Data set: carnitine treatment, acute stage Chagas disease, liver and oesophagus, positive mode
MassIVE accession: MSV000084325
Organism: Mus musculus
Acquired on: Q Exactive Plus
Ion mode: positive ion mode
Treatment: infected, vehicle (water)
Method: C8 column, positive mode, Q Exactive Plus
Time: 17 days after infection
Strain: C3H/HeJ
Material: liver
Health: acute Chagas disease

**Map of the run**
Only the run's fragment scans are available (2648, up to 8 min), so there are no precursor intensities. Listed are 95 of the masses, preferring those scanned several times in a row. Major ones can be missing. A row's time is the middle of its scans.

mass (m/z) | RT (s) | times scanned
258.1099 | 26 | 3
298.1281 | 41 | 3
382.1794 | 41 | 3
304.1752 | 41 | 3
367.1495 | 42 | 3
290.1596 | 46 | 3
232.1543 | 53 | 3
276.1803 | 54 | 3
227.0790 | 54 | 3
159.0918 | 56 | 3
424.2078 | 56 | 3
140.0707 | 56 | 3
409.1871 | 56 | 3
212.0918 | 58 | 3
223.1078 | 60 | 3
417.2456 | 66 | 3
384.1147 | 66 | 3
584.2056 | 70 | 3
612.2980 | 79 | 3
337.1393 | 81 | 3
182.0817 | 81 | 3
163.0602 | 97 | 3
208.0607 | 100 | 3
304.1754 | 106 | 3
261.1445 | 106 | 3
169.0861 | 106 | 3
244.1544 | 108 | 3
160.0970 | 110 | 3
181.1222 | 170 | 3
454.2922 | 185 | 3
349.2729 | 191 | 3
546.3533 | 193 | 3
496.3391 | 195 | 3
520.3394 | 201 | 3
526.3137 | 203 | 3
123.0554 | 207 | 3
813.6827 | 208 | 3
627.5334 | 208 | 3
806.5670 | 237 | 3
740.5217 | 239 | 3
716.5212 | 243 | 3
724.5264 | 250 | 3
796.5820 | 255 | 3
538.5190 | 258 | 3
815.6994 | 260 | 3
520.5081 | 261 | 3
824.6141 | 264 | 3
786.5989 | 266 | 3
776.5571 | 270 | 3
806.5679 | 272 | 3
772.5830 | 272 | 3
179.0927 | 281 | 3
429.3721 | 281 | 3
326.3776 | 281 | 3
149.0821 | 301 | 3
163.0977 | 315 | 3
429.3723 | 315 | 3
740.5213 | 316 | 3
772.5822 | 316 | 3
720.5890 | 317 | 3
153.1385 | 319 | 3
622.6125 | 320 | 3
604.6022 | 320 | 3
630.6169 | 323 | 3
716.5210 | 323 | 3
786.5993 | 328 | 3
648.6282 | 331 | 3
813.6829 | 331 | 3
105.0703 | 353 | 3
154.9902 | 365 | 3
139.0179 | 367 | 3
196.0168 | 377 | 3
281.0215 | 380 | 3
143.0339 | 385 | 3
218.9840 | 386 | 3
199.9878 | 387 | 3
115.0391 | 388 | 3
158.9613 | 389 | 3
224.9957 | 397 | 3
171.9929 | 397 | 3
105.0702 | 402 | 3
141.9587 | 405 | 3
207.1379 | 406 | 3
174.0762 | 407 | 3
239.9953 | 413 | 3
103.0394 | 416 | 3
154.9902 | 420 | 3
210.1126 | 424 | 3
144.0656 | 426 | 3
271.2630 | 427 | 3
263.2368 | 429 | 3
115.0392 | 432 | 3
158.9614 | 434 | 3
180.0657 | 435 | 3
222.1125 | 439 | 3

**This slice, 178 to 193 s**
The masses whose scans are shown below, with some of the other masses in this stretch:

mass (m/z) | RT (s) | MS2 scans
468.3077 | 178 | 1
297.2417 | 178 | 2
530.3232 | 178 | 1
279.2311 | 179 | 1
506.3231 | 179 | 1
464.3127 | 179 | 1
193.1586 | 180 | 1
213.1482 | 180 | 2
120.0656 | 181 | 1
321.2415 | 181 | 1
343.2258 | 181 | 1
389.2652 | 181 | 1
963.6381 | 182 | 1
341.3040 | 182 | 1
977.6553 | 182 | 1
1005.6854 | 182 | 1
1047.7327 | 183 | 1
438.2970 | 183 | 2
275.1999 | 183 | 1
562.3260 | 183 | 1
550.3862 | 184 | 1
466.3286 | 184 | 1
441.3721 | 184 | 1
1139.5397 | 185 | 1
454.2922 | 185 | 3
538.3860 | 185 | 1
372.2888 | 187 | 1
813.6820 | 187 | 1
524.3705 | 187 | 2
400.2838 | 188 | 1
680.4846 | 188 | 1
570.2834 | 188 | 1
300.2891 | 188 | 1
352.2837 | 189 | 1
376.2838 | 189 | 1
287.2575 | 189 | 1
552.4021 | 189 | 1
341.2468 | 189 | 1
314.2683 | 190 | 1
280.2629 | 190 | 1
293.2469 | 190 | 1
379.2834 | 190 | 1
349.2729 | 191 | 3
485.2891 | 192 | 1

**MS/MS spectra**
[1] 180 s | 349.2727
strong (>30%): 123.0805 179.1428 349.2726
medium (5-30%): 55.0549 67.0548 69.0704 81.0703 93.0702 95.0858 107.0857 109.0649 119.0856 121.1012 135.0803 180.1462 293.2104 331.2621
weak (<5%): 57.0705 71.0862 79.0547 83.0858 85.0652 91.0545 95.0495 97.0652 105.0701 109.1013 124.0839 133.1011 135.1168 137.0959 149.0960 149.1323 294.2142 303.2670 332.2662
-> Composition C22H37O3+; not identified further. (p = 1.00).
Assigned peaks:
- 55.0549 C4H7+
- 57.0705 C4H9+
- 67.0548 C5H7+
- 69.0704 C5H9+
- 71.0862 C5H11+
- 79.0547 C6H7+
- 81.0703 C6H9+
- 83.0858 C6H11+
- 91.0545 C7H7+
- 93.0702 C7H9+
- 95.0858 C7H11+
- 105.0701 C8H9+
- 107.0857 C8H11+
- 109.0649 C7H9O+
- 109.1013 C8H13+
- 119.0856 C9H11+
- 121.1012 C9H13+
- 123.0805 C8H11O+
- 133.1011 C10H13+
- 135.0803 C9H11O+
- 135.1168 C10H15+
- 137.0959 C9H13O+
- 179.1428 C12H19O+
- 293.2104 C18H29O3+
- 349.2726 C22H37O3+ precursor

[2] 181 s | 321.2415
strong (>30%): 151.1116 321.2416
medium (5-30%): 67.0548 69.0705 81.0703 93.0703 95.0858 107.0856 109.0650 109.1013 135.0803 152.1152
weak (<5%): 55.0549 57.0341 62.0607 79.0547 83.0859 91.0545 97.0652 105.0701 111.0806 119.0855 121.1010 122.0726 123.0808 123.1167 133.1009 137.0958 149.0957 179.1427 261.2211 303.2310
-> Composition C20H33O3+; not identified further. (p = 1.00).
Assigned peaks:
- 55.0549 C4H7+
- 67.0548 C5H7+
- 69.0705 C5H9+
- 79.0547 C6H7+
- 81.0703 C6H9+
- 83.0859 C6H11+
- 91.0545 C7H7+
- 93.0703 C7H9+
- 95.0858 C7H11+
- 97.0652 C6H9O+
- 107.0856 C8H11+
- 109.0650 C7H9O+
- 109.1013 C8H13+
- 119.0855 C9H11+
- 121.1010 C9H13+
- 123.0808 C8H11O+
- 123.1167 C9H15+
- 133.1009 C10H13+
- 135.0803 C9H11O+
- 149.0957 C10H13O+
- 151.1116 C10H15O+
- 179.1427 C12H19O+
- 321.2416 C20H33O3+ precursor

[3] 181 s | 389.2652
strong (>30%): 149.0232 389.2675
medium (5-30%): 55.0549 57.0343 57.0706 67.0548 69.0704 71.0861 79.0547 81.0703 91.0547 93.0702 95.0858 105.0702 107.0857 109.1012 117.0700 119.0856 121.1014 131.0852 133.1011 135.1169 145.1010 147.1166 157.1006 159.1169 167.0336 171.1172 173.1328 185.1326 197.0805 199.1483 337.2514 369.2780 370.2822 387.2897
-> Best ion formula, uncertain: C22H38NaO4+. (p = 0.84).
Assigned peaks:
- 55.0549 C4H7+
- 57.0343 C3H5O+
- 57.0706 C4H9+
- 67.0548 C5H7+
- 69.0704 C5H9+
- 71.0861 C5H11+
- 79.0547 C6H7+
- 81.0703 C6H9+
- 91.0547 C7H7+
- 93.0702 C7H9+
- 95.0858 C7H11+
- 105.0702 C8H9+
- 107.0857 C8H11+
- 109.1012 C8H13+
- 117.0700 C9H9+
- 119.0856 C9H11+
- 121.1014 C9H13+
- 131.0852 C10H11+
- 133.1011 C10H13+
- 135.1169 C10H15+
- 145.1010 C11H13+
- 147.1166 C11H15+
- 157.1006 C12H13+
- 159.1169 C12H15+
- 171.1172 C13H15+
- 173.1328 C13H17+
- 185.1326 C14H17+
- 197.0805 C10H13O4+
- 199.1483 C15H19+
- 389.2675 C22H38NaO4+ precursor

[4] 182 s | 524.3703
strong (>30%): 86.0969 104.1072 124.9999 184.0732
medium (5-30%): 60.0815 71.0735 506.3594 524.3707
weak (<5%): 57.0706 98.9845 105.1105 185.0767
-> lysophosphatidylcholine; LPC 18:0; C26H54NO7P; [M+H]+.
Assigned peaks:
- 60.0815 C3H10N+
- 86.0969 C5H12N+
- 104.1072 C5H14NO+
- 124.9999 C2H6O4P+
- 184.0732 C5H15NO4P+
- 506.3594 C26H53NO6P+
- 524.3707 C26H55NO7P+ precursor

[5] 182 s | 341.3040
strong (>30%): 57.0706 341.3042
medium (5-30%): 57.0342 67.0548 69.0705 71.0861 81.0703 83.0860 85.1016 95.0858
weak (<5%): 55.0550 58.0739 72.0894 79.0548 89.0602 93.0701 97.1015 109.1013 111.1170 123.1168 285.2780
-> Composition C21H41O3+; not identified further. (p = 1.00). Likely class: Glycerolipids.
Assigned peaks:
- 55.0550 C4H7+
- 57.0342 C3H5O+
- 57.0706 C4H9+
- 67.0548 C5H7+
- 69.0705 C5H9+
- 71.0861 C5H11+
- 81.0703 C6H9+
- 83.0860 C6H11+
- 85.1016 C6H13+
- 95.0858 C7H11+
- 97.1015 C7H13+
- 109.1013 C8H13+
- 123.1168 C9H15+
- 341.3042 C21H41O3+ precursor

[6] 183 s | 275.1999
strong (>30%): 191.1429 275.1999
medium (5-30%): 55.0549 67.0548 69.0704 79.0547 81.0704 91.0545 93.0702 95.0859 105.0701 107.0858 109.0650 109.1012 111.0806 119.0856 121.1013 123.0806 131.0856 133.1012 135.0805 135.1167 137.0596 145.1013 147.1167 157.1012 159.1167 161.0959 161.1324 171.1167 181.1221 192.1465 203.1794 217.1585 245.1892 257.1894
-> Composition C18H27O2+; not identified further. (p = 1.00).
Assigned peaks:
- 55.0549 C4H7+
- 67.0548 C5H7+
- 69.0704 C5H9+
- 79.0547 C6H7+
- 81.0704 C6H9+
- 91.0545 C7H7+
- 93.0702 C7H9+
- 95.0859 C7H11+
- 105.0701 C8H9+
- 107.0858 C8H11+
- 109.0650 C7H9O+
- 109.1012 C8H13+
- 111.0806 C7H11O+
- 119.0856 C9H11+
- 121.1013 C9H13+
- 123.0806 C8H11O+
- 131.0856 C10H11+
- 133.1012 C10H13+
- 135.0805 C9H11O+
- 135.1167 C10H15+
- 137.0596 C8H9O2+
- 145.1013 C11H13+
- 147.1167 C11H15+
- 157.1012 C12H13+
- 159.1167 C12H15+
- 161.0959 C11H13O+
- 161.1324 C12H17+
- 171.1167 C13H15+
- 181.1221 C11H17O2+
- 191.1429 C13H19O+
- 203.1794 C15H23+
- 217.1585 C15H21O+
- 257.1894 C18H25O+
- 275.1999 C18H27O2+ precursor
Structure candidates for C18H26O2 [M+H]+, most likely first:
- CC(=O)C=CC=C(C)C=CC12OC1(C)CCCC2(C)C 0.36
- CC(=O)CCC=C(C)C=CC1=C(C)C(=O)CCC1(C)C 0.17
- CC(=O)CCC=C(C)C=CC1C(C)=CC(=O)CC1(C)C 0.04
- CC(=O)C=CC1(C)C(C)CCC2(C)C(C)=CC(=O)CC21 0.04
- not listed 0.39

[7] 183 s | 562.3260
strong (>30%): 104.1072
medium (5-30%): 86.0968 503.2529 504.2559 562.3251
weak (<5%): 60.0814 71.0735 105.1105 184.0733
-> Comes out with scan 4, and the two masses fit one molecule, C26H54NO7P, as [M+H]+ there and [M+K]+ here. Likely the lipid LPC 18:0 (C26H54NO7P, [M+K]+). (p = 0.76).
Assigned peaks:
- 60.0814 C3H10N+
- 86.0968 C5H12N+
- 104.1072 C5H14NO+
- 503.2529 C23H45KO7P+
- 562.3251 C26H54KNO7P+ precursor

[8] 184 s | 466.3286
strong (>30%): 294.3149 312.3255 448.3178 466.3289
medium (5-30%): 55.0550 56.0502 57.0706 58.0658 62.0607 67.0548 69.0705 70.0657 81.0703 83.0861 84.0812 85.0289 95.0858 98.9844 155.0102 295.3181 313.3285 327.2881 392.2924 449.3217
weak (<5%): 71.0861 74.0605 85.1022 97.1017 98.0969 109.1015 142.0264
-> C23H49NO6P+; most likely C23H48NO6P as [M+H]+. No structure assigned. (p = 0.96). Likely class: Glycerophospholipids.
Assigned peaks:
- 55.0550 C4H7+
- 56.0502 C3H6N+
- 57.0706 C4H9+
- 58.0658 C3H8N+
- 62.0607 C2H8NO+
- 67.0548 C5H7+
- 69.0705 C5H9+
- 70.0657 C4H8N+
- 71.0861 C5H11+
- 81.0703 C6H9+
- 83.0861 C6H11+
- 84.0812 C5H10N+
- 85.0289 C4H5O2+
- 95.0858 C7H11+
- 97.1017 C7H13+
- 98.0969 C6H12N+
- 98.9844 H4O4P+
- 155.0102 C3H8O5P+
- 294.3149 C20H40N+
- 312.3255 C20H42NO+
- 392.2924 C20H43NO4P+
- 448.3178 C23H47NO5P+
- 466.3289 C23H49NO6P+ precursor

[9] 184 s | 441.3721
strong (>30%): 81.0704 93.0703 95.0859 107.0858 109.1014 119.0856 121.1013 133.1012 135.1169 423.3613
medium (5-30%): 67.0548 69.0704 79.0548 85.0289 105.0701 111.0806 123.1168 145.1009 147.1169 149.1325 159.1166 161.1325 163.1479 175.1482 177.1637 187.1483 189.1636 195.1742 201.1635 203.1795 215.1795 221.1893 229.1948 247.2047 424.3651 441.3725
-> Composition C30H49O2+; not identified further. (p = 1.00). Likely class: Prenol lipids.
Assigned peaks:
- 67.0548 C5H7+
- 69.0704 C5H9+
- 79.0548 C6H7+
- 81.0704 C6H9+
- 85.0289 C4H5O2+
- 93.0703 C7H9+
- 95.0859 C7H11+
- 105.0701 C8H9+
- 107.0858 C8H11+
- 109.1014 C8H13+
- 111.0806 C7H11O+
- 119.0856 C9H11+
- 121.1013 C9H13+
- 123.1168 C9H15+
- 133.1012 C10H13+
- 135.1169 C10H15+
- 145.1009 C11H13+
- 147.1169 C11H15+
- 149.1325 C11H17+
- 159.1166 C12H15+
- 161.1325 C12H17+
- 163.1479 C12H19+
- 175.1482 C13H19+
- 177.1637 C13H21+
- 187.1483 C14H19+
- 189.1636 C14H21+
- 195.1742 C13H23O+
- 201.1635 C15H21+
- 203.1795 C15H23+
- 215.1795 C16H23+
- 229.1948 C17H25+
- 423.3613 C30H47O+
- 441.3725 C30H49O2+ precursor
Structure candidates for C30H48O2 [M+H]+, most likely first:
- allobetulone, CC1(C)CCC23CCC4(C)C(CCC5C6(C)CCC(=O)C(C)(C)C6CCC54C)C2C1OC3 0.08
- Betulinaldehyde, C=C(C)C1CCC2(C=O)CCC3(C)C(CCC4C5(C)CCC(O)C(C)(C)C5CCC43C)C12 0.04
- CC1(C)CCC23CCC4(C)C(CCC5C6(C)C(=O)CCC(C)(C)C6CCC54C)C2C1OC3 0.04
- C=C(C=O)C1CCC2(C)CCC3(C)C(CCC4C5(C)CCC(O)C(C)(C)C5CCC43C)C12 0.03
- not listed 0.81

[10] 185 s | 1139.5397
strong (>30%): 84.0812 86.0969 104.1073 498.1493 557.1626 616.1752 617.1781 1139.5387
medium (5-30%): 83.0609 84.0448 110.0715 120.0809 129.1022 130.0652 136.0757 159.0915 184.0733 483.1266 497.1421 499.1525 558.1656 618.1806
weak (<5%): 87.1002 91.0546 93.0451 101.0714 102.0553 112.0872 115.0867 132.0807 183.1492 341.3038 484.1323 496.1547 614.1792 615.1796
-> By mass alone: 159.0915 C10H11N2+, 130.0652 C9H8N+, 120.0809 C8H10N+, 110.0715 C5H8N3+, 104.1073 C5H14NO+, 86.0969 C5H12N+, 84.0812 C5H10N+, 84.0448 C4H6NO+, 83.0609 C4H7N2+. Possible markers: 120.0809 (phenylalanine immonium), 110.0715 (histidine immonium), 104.1073 (choline).

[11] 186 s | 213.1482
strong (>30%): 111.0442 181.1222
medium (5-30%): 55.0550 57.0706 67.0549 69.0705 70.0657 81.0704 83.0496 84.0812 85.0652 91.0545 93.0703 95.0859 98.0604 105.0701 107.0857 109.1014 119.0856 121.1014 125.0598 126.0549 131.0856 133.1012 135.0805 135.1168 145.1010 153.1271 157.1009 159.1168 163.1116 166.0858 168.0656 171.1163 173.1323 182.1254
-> The ion is best explained as C12H21O3+.
Assigned peaks:
- 55.0550 C4H7+
- 57.0706 C4H9+
- 67.0549 C5H7+
- 69.0705 C5H9+
- 81.0704 C6H9+
- 83.0496 C5H7O+
- 85.0652 C5H9O+
- 91.0545 C7H7+
- 93.0703 C7H9+
- 95.0859 C7H11+
- 105.0701 C8H9+
- 107.0857 C8H11+
- 109.1014 C8H13+
- 111.0442 C6H7O2+
- 119.0856 C9H11+
- 121.1014 C9H13+
- 125.0598 C7H9O2+
- 131.0856 C10H11+
- 133.1012 C10H13+
- 135.0805 C9H11O+
- 135.1168 C10H15+
- 145.1010 C11H13+
- 153.1271 C10H17O+
- 159.1168 C12H15+
- 163.1116 C11H15O+
- 181.1222 C11H17O2+

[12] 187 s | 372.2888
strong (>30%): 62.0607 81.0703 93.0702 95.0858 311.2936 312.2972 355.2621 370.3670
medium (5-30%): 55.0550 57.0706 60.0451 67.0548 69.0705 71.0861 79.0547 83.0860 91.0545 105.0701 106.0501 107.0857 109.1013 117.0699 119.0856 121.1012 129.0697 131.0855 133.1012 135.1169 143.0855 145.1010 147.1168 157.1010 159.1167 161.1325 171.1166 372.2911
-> Lipid: NAE 22:6 (C24H37NO2, [M+H]+).
Assigned peaks:
- 55.0550 C4H7+
- 57.0706 C4H9+
- 60.0451 C2H6NO+
- 62.0607 C2H8NO+
- 67.0548 C5H7+
- 69.0705 C5H9+
- 71.0861 C5H11+
- 79.0547 C6H7+
- 81.0703 C6H9+
- 83.0860 C6H11+
- 91.0545 C7H7+
- 93.0702 C7H9+
- 95.0858 C7H11+
- 105.0701 C8H9+
- 107.0857 C8H11+
- 109.1013 C8H13+
- 117.0699 C9H9+
- 119.0856 C9H11+
- 121.1012 C9H13+
- 129.0697 C10H9+
- 131.0855 C10H11+
- 133.1012 C10H13+
- 135.1169 C10H15+
- 143.0855 C11H11+
- 145.1010 C11H13+
- 147.1168 C11H15+
- 157.1010 C12H13+
- 159.1167 C12H15+
- 161.1325 C12H17+
- 171.1166 C13H15+
- 372.2911 C24H38NO2+ precursor

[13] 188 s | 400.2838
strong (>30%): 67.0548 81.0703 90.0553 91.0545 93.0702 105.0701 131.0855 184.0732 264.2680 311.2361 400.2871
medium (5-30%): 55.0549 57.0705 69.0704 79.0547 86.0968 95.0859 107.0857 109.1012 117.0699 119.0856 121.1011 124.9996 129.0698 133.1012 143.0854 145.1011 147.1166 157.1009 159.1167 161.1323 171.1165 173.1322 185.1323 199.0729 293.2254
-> By mass alone: 173.1322 C13H17+, 171.1165 C13H15+, 161.1323 C12H17+, 159.1167 C12H15+, 157.1009 C12H13+, 147.1166 C11H15+, 145.1011 C11H13+, 143.0854 C11H11+, 133.1012 C10H13+, 131.0855 C10H11+, 129.0698 C10H9+, 121.1011 C9H13+, 119.0856 C9H11+, 117.0699 C9H9+, 109.1012 C8H13+, 107.0857 C8H11+, 105.0701 C8H9+, 95.0859 C7H11+, 93.0702 C7H9+, 91.0545 C7H7+, 90.0553 C3H8NO2+, 86.0968 C5H12N+, 81.0703 C6H9+, 79.0547 C6H7+, 69.0704 C5H9+, 67.0548 C5H7+, 57.0705 C4H9+, 55.0549 C4H7+. Possible markers: 91.0545 (benzyl or tropylium).

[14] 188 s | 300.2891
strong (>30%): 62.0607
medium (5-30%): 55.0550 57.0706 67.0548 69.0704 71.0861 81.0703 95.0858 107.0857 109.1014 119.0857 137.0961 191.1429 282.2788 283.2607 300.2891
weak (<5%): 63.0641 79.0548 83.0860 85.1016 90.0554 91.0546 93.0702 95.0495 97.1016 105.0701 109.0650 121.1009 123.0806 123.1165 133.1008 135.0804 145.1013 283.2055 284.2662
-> Fragments are those of a N-acylethanolamine. Mass fits NAE 16:0, C18H37NO2, as [M+H]+.
Assigned peaks:
- 55.0550 C4H7+
- 57.0706 C4H9+
- 62.0607 C2H8NO+
- 67.0548 C5H7+
- 69.0704 C5H9+
- 71.0861 C5H11+
- 81.0703 C6H9+
- 83.0860 C6H11+
- 90.0554 C3H8NO2+
- 93.0702 C7H9+
- 95.0858 C7H11+
- 105.0701 C8H9+
- 107.0857 C8H11+
- 109.1014 C8H13+
- 119.0857 C9H11+
- 137.0961 C9H13O+
- 282.2788 C18H36NO+
- 300.2891 C18H38NO2+ precursor

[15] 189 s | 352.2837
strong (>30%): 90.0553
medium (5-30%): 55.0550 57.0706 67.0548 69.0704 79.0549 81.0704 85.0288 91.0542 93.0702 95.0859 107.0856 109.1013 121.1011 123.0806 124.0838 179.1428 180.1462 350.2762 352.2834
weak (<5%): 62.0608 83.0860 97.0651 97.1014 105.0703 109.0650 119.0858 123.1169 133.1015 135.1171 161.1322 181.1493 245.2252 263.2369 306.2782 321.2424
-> FA 18:2 amide of alanine, C21H37NO3, [M+H]+ (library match). (N-acyl amide).
Assigned peaks:
- 55.0550 C4H7+
- 57.0706 C4H9+
- 62.0608 C2H8NO+
- 67.0548 C5H7+
- 69.0704 C5H9+
- 79.0549 C6H7+
- 81.0704 C6H9+
- 83.0860 C6H11+
- 90.0553 C3H8NO2+
- 91.0542 C7H7+
- 93.0702 C7H9+
- 95.0859 C7H11+
- 97.0651 C6H9O+
- 97.1014 C7H13+
- 105.0703 C8H9+
- 107.0856 C8H11+
- 109.1013 C8H13+
- 119.0858 C9H11+
- 121.1011 C9H13+
- 123.1169 C9H15+
- 133.1015 C10H13+
- 135.1171 C10H15+
- 161.1322 C12H17+
- 263.2369 C18H31O+

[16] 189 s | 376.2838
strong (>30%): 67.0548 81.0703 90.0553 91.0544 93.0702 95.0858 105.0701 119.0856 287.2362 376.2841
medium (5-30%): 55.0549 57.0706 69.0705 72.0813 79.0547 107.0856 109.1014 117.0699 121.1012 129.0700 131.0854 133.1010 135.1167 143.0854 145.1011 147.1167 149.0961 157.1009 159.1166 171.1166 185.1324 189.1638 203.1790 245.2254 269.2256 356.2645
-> A weak lead: FA 20:4 amide of alanine, C23H37NO3, [M+H]+. (p = 0.79).
Assigned peaks:
- 55.0549 C4H7+
- 57.0706 C4H9+
- 67.0548 C5H7+
- 69.0705 C5H9+
- 72.0813 C4H10N+
- 79.0547 C6H7+
- 81.0703 C6H9+
- 90.0553 C3H8NO2+
- 91.0544 C7H7+
- 93.0702 C7H9+
- 95.0858 C7H11+
- 105.0701 C8H9+
- 107.0856 C8H11+
- 109.1014 C8H13+
- 117.0699 C9H9+
- 119.0856 C9H11+
- 121.1012 C9H13+
- 129.0700 C10H9+
- 131.0854 C10H11+
- 133.1010 C10H13+
- 135.1167 C10H15+
- 143.0854 C11H11+
- 145.1011 C11H13+
- 147.1167 C11H15+
- 149.0961 C10H13O+
- 157.1009 C12H13+
- 159.1166 C12H15+
- 171.1166 C13H15+
- 185.1324 C14H17+
- 189.1638 C14H21+
- 203.1790 C15H23+
- 376.2841 C23H38NO3+ precursor

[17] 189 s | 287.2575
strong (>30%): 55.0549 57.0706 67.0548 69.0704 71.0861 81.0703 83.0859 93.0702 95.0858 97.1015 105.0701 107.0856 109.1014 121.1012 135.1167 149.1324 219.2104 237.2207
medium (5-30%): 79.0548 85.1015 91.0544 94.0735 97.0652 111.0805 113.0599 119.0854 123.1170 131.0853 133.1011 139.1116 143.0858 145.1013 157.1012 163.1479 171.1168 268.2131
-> C17H35O3+; most likely C17H34O3 as [M+H]+. No structure assigned. (p = 0.96). Likely class: Fatty Acyls.
Assigned peaks:
- 55.0549 C4H7+
- 57.0706 C4H9+
- 67.0548 C5H7+
- 69.0704 C5H9+
- 71.0861 C5H11+
- 79.0548 C6H7+
- 81.0703 C6H9+
- 83.0859 C6H11+
- 85.1015 C6H13+
- 91.0544 C7H7+
- 93.0702 C7H9+
- 95.0858 C7H11+
- 97.0652 C6H9O+
- 97.1015 C7H13+
- 105.0701 C8H9+
- 107.0856 C8H11+
- 109.1014 C8H13+
- 111.0805 C7H11O+
- 113.0599 C6H9O2+
- 119.0854 C9H11+
- 121.1012 C9H13+
- 123.1170 C9H15+
- 133.1011 C10H13+
- 135.1167 C10H15+
- 139.1116 C9H15O+
- 149.1324 C11H17+
- 219.2104 C16H27+
- 237.2207 C16H29O+
Structure candidates for C17H34O3 [M+H]+, most likely first:
- methyl 10-hydroxyhexadecanoate, CCCCCCC(O)CCCCCCCCC(=O)OC 0.05
- methyl 9-hydroxyhexadecanoate, CCCCCCCC(O)CCCCCCCC(=O)OC 0.05
- Methyl 16-hydroxyhexadecanoate, COC(=O)CCCCCCCCCCCCCCCO 0.04
- methyl 8-hydroxyhexadecanoate, CCCCCCCCC(O)CCCCCCC(=O)OC 0.03
- methyl 7-hydroxyhexadecanoate, CCCCCCCCCC(O)CCCCCC(=O)OC 0.03
- not listed 0.80

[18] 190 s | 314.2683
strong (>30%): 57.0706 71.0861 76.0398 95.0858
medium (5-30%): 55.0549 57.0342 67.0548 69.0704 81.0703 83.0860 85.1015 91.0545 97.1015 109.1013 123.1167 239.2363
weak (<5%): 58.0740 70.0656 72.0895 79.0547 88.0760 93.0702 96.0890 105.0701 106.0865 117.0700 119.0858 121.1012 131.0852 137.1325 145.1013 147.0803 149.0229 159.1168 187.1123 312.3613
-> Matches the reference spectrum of N-palmitoylglycine. Formula C18H35NO3, ion [M+H]+, structure O=C(CCCCCCCCCCCCCCC)NCC(=O)O. Chain isomers are possible. (Carboxylic acids and derivatives).
Assigned peaks:
- 55.0549 C4H7+
- 57.0706 C4H9+
- 67.0548 C5H7+
- 69.0704 C5H9+
- 71.0861 C5H11+
- 76.0398 C2H6NO2+
- 79.0547 C6H7+
- 81.0703 C6H9+
- 83.0860 C6H11+
- 85.1015 C6H13+
- 93.0702 C7H9+
- 95.0858 C7H11+
- 97.1015 C7H13+
- 109.1013 C8H13+
- 123.1167 C9H15+

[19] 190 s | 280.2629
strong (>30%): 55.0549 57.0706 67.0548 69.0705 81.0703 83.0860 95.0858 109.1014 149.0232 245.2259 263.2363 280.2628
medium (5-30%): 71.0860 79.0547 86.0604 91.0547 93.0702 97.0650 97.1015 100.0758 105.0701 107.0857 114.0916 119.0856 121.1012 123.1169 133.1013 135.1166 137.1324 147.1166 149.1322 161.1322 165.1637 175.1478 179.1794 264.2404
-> A weak lead: FA 18:2 amide, C18H33NO, [M+H]+. (p = 0.66).
Assigned peaks:
- 55.0549 C4H7+
- 57.0706 C4H9+
- 67.0548 C5H7+
- 69.0705 C5H9+
- 71.0860 C5H11+
- 79.0547 C6H7+
- 81.0703 C6H9+
- 83.0860 C6H11+
- 86.0604 C4H8NO+
- 91.0547 C7H7+
- 93.0702 C7H9+
- 95.0858 C7H11+
- 97.0650 C6H9O+
- 97.1015 C7H13+
- 100.0758 C5H10NO+
- 105.0701 C8H9+
- 107.0857 C8H11+
- 109.1014 C8H13+
- 114.0916 C6H12NO+
- 119.0856 C9H11+
- 121.1012 C9H13+
- 123.1169 C9H15+
- 133.1013 C10H13+
- 135.1166 C10H15+
- 137.1324 C10H17+
- 147.1166 C11H15+
- 149.1322 C11H17+
- 165.1637 C12H21+
- 179.1794 C13H23+
- 245.2259 C18H29+
- 263.2363 C18H31O+
- 280.2628 C18H34NO+ precursor

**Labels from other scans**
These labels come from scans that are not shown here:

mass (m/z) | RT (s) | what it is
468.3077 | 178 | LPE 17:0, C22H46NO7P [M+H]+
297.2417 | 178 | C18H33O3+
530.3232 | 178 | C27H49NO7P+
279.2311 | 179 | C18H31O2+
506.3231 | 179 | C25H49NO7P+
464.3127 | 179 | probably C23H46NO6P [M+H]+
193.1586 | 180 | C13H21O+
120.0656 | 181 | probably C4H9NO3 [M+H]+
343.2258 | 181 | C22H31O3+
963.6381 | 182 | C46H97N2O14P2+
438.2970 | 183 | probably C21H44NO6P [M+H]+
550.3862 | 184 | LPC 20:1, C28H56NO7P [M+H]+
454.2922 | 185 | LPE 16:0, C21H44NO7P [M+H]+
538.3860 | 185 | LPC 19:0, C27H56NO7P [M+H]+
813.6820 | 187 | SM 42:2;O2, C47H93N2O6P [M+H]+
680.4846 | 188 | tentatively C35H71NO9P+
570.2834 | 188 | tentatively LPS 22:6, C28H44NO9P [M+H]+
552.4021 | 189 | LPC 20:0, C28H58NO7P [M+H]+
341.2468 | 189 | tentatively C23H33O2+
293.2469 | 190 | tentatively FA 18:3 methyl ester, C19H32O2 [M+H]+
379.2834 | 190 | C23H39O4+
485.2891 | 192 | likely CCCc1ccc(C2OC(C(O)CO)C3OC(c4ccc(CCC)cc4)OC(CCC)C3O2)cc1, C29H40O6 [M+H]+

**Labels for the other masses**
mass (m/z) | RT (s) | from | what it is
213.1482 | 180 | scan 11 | C12H21O3+
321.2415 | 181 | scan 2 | C20H33O3+
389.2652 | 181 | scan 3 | tentatively C22H38NaO4+
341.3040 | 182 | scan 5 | C21H41O3+
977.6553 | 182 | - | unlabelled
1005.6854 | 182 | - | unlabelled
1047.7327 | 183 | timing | probably [2M+H]+ of the molecule that gives 524.3705 (LPC 18:0)
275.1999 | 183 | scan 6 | C18H27O2+
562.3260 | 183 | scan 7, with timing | probably [M+K]+ of the molecule that gives 524.3705 (LPC 18:0)
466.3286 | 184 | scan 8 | probably C23H48NO6P [M+H]+
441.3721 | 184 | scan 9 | C30H49O2+
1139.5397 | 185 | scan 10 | unlabelled
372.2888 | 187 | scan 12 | NAE 22:6, C24H37NO2 [M+H]+
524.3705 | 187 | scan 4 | LPC 18:0, C26H54NO7P [M+H]+
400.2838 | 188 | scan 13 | unlabelled
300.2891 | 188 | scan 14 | NAE 16:0, C18H37NO2 [M+H]+
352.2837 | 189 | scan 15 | putatively FA 18:2 amide of alanine, C21H37NO3 [M+H]+
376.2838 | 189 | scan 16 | tentatively FA 20:4 amide of alanine, C23H37NO3 [M+H]+
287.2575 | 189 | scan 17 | probably C17H34O3 [M+H]+
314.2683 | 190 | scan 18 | putatively N-palmitoylglycine or an isomer, C18H35NO3 [M+H]+
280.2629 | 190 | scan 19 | tentatively FA 18:2 amide, C18H33NO [M+H]+
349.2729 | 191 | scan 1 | C22H37O3+

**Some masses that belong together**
- At 187 s, 3 masses probably come from one molecule, LPC 18:0 (C26H54NO7P): 524.3705 [M+H]+, 562.3260 [M+K]+ and 1047.7327 [2M+H]+.